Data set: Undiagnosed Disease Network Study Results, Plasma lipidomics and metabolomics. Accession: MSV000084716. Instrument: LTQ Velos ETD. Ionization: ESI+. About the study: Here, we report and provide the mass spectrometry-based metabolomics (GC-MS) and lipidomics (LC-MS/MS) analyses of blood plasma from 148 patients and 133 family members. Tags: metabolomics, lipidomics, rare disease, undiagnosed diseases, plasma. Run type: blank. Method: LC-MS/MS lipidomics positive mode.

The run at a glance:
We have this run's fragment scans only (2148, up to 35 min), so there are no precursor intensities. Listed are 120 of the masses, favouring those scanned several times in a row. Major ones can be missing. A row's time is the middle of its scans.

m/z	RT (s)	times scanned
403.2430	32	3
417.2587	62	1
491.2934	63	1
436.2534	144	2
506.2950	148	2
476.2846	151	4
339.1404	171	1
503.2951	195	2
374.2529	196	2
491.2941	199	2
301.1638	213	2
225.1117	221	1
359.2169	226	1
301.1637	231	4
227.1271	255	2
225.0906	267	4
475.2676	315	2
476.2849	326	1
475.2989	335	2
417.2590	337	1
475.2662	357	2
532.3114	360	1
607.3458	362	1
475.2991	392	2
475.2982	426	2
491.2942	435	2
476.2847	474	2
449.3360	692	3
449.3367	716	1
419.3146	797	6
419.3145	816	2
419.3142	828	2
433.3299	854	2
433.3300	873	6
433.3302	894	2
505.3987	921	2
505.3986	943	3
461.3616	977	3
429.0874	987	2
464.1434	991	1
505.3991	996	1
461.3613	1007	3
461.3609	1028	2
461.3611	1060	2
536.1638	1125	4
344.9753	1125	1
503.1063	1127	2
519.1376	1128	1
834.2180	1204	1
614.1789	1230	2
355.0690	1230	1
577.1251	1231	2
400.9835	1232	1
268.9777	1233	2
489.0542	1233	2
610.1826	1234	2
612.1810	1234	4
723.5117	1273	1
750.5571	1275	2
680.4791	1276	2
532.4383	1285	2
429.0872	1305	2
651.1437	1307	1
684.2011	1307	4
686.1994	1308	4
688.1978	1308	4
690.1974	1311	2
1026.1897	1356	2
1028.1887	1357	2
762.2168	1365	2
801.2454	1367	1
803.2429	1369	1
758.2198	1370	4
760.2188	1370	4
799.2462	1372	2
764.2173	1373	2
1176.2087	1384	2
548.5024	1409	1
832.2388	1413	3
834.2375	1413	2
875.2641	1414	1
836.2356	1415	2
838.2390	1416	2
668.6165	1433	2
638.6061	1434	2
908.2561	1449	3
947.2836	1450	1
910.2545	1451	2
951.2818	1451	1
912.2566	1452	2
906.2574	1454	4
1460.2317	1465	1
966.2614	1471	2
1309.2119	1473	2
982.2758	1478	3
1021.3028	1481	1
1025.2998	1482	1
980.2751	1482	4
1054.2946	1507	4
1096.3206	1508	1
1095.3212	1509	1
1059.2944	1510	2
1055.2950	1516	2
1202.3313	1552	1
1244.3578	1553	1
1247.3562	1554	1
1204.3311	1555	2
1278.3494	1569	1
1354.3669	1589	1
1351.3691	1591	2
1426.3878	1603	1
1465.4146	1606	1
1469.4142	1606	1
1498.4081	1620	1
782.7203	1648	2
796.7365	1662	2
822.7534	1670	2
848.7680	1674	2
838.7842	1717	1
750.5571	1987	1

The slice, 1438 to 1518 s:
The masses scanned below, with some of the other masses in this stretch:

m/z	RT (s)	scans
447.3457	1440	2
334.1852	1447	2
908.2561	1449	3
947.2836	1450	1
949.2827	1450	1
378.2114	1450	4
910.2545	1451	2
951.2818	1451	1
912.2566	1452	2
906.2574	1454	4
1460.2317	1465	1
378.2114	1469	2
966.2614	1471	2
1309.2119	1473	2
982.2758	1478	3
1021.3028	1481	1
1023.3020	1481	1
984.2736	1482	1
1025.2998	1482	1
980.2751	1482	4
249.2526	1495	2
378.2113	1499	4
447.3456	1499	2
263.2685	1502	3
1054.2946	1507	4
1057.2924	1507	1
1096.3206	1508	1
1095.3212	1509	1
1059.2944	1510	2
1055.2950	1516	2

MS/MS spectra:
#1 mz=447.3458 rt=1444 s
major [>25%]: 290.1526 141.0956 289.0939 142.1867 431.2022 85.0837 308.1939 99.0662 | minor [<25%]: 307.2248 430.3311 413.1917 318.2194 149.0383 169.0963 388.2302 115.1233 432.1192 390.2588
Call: Tentative composition C28H47O4+. Much of the strong signal is not assigned to this ion.

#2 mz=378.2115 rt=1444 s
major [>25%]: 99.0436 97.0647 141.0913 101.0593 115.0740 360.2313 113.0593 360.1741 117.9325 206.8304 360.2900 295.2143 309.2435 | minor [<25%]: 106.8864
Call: Tentative composition C17H32NO8+. This scan alone may not settle the call. Confidence 0.67.
Peak assignments:
- 97.0647 C6H9O+
- 99.0436 C5H7O2+
- 101.0593 C5H9O2+
- 113.0593 C6H9O2+
- 141.0913 C8H13O2+

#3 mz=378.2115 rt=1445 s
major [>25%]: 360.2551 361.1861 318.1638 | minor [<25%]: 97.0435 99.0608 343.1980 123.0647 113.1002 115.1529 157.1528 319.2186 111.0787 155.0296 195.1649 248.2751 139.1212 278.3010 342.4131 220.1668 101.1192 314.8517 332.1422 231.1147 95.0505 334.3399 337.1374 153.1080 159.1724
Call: Tentative composition C17H32NO8+. This scan alone may not settle the call.

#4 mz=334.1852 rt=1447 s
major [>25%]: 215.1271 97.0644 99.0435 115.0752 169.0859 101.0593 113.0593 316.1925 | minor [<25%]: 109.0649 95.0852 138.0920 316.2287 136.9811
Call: Candidate ion formulas, none certain: C15H28NO7+, score 0.77. If C15H28NO7+: assigned ions: 215.1271 C11H19O4+, 169.0859 C9H13O3+, 115.0752 C6H11O2+, 113.0593 C6H9O2+, 109.0649 C7H9O+, 101.0593 C5H9O2+, 99.0435 C5H7O2+, 97.0644 C6H9O+, 95.0852 C7H11+. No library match.

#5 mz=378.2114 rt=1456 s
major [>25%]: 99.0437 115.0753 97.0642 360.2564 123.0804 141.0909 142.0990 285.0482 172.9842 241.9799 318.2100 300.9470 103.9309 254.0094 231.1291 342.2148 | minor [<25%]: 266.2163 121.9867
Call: Tentative composition C17H32NO8+. This scan alone may not settle the call. Confidence 0.76.
Peak assignments:
- 97.0642 C6H9O+
- 99.0437 C5H7O2+
- 115.0753 C6H11O2+
- 123.0804 C8H11O+
- 141.0909 C8H13O2+

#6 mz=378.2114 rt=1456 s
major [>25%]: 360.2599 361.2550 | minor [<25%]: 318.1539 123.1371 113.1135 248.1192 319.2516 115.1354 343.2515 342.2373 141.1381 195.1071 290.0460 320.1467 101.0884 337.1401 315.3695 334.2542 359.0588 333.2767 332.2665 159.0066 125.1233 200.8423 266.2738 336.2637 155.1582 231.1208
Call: Tentative composition C17H32NO8+. This scan alone may not settle the call.

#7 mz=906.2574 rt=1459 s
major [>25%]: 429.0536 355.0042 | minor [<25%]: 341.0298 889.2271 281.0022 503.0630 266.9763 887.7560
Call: Likely siloxane background ion. This scan alone may not settle the call. Confidence 0.93.

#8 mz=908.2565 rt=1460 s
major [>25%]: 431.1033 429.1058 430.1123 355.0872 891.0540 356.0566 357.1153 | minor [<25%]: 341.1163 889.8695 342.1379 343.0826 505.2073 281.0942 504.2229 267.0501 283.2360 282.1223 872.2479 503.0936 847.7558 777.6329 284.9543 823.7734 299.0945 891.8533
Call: Likely siloxane background ion. This scan alone may not settle the call. Confidence 0.93.

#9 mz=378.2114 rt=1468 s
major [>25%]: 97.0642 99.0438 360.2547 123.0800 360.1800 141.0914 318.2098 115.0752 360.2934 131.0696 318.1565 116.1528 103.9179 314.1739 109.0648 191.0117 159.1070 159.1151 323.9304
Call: Tentative composition C17H32NO8+. This scan alone may not settle the call. Confidence 0.73.
Peak assignments:
- 97.0642 C6H9O+
- 99.0438 C5H7O2+
- 109.0648 C7H9O+
- 115.0752 C6H11O2+
- 123.0800 C8H11O+
- 131.0696 C6H11O3+
- 141.0914 C8H13O2+
- 314.1739 C16H26O6+•
- 318.1565 C14H24NO7+ (loss of C3H8O)
- 360.1800 C17H28O8+•

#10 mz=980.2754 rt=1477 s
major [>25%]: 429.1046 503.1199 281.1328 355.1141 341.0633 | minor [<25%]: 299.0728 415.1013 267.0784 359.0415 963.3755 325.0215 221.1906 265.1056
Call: Ion C45H51NNaO22+, likely [M+Na]+ of C45H51NO22; structure open. This scan alone may not settle the call. Confidence 0.91.
Peak assignments:
- 221.1906 C15H25O+
- 281.1328 C22H17+
- 299.0728 C11H16NaO8+
- 429.1046 C18H21O12+

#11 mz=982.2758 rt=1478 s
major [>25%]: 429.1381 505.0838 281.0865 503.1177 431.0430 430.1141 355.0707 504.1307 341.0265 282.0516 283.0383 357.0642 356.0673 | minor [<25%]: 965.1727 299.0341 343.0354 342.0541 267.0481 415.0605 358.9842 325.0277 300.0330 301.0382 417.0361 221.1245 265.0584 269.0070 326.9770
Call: Tentative composition C43H52NO25+. This scan alone may not settle the call. Confidence 0.67.
Peak assignments:
- 267.0481 C12H11O7+
- 281.0865 C10H17O9+
- 282.0516 C16H10O5+•
- 301.0382 C8H13O12+
- 356.0673 C7H18NO15+
- 357.0642 C11H17O13+
- 429.1381 C19H25O11+
- 430.1141 C21H20NO9+
- 503.1177 C24H23O12+
- 504.1307 C27H22NO9+

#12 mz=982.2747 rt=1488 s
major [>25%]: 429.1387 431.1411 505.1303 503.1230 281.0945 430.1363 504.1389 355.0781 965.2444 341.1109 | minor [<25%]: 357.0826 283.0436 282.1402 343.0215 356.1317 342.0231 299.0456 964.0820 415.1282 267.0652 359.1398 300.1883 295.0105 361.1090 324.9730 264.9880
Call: Tentative composition C43H52NO25+. This scan alone may not settle the call. Confidence 0.67.
Peak assignments:
- 267.0652 C16H11O4+
- 281.0945 C21H13O+
- 282.1402 C22H18+•
- 283.0436 C12H11O8+
- 341.1109 C15H19NO8+•
- 357.0826 C15H17O10+
- 429.1387 C19H25O11+
- 430.1363 C18H24NO11+
- 503.1230 C17H27O17+

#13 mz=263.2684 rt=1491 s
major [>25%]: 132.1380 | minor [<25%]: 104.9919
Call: Tentative composition C14H35N2O2+. Confidence 0.74.
Peak assignments:
- 132.1380 C7H18NO+ (loss of C7H17NO)

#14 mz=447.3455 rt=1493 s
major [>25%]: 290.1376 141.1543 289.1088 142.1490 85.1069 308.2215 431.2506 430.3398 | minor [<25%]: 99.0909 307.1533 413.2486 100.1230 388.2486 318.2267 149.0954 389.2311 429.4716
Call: Tentative composition C28H47O4+. This scan alone may not settle the call. Much of the strong signal is not assigned to this ion.

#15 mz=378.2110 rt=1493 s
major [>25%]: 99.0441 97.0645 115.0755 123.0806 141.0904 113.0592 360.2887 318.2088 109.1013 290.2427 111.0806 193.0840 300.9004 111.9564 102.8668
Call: Tentative composition C17H32NO8+. This scan alone may not settle the call. Confidence 0.78.
Peak assignments:
- 97.0645 C6H9O+
- 99.0441 C5H7O2+
- 109.1013 C8H13+
- 111.0806 C7H11O+
- 113.0592 C6H9O2+
- 115.0755 C6H11O2+
- 123.0806 C8H11O+
- 141.0904 C8H13O2+

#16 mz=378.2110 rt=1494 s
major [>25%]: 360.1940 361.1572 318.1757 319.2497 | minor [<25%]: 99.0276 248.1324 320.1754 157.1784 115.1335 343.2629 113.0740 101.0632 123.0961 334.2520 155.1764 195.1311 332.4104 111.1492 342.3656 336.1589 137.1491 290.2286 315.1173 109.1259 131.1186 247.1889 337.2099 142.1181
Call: Tentative composition C17H32NO8+. This scan alone may not settle the call.

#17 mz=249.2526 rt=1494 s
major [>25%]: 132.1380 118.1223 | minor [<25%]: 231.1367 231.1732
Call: Low-mass fragments fit 132.1380 C7H18NO+, 118.1223 C6H16NO+. No formula scored well. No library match.

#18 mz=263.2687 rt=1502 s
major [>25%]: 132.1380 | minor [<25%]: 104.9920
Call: Tentative composition C14H35N2O2+. Confidence 0.74.
Peak assignments:
- 132.1380 C7H18NO+ (loss of C7H17NO)

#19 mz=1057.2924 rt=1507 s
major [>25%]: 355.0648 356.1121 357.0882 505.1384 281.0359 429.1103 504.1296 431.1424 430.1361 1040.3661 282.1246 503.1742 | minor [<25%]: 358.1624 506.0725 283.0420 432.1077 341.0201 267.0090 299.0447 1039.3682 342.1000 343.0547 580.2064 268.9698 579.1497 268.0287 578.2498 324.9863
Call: Likely siloxane background ion. This scan alone may not settle the call. Confidence 0.93.

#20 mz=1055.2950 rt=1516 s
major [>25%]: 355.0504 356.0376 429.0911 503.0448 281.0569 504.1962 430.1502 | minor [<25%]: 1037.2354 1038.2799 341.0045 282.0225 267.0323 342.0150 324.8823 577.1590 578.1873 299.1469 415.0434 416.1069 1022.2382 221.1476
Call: Likely siloxane background ion. This scan alone may not settle the call. Confidence 0.93.

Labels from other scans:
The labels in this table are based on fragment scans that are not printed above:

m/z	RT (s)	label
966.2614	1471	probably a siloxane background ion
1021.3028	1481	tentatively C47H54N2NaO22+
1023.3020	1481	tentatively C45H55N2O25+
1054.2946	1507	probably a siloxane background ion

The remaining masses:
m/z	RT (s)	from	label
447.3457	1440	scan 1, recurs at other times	tentatively C28H47O4+ (the spectrum may be mixed) (perhaps background, or a peak's tail)
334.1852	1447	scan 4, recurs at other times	unlabelled (perhaps background, or a peak's tail)
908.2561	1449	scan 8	probably a siloxane background ion
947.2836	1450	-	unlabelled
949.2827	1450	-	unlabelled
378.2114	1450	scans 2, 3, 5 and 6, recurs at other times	tentatively C17H32NO8+ (perhaps background, or a peak's tail)
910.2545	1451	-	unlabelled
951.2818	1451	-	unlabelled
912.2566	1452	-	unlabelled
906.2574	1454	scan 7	probably a siloxane background ion
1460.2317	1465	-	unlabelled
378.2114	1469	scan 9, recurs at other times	tentatively C17H32NO8+ (perhaps background, or a peak's tail)
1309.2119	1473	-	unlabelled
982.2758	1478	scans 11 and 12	tentatively C43H52NO25+
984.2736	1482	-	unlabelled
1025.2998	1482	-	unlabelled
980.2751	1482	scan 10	probably C45H51NO22 [M+Na]+
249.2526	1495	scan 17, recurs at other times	unlabelled (perhaps background, or a peak's tail)
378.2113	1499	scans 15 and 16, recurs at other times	tentatively C17H32NO8+ (perhaps background, or a peak's tail)
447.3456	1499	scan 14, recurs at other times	tentatively C28H47O4+ (the spectrum may be mixed) (perhaps background, or a peak's tail)
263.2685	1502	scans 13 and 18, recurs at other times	tentatively C14H35N2O2+ (perhaps background, or a peak's tail)
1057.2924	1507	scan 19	probably a siloxane background ion
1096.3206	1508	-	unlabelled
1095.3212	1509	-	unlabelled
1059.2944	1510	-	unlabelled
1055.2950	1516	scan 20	probably a siloxane background ion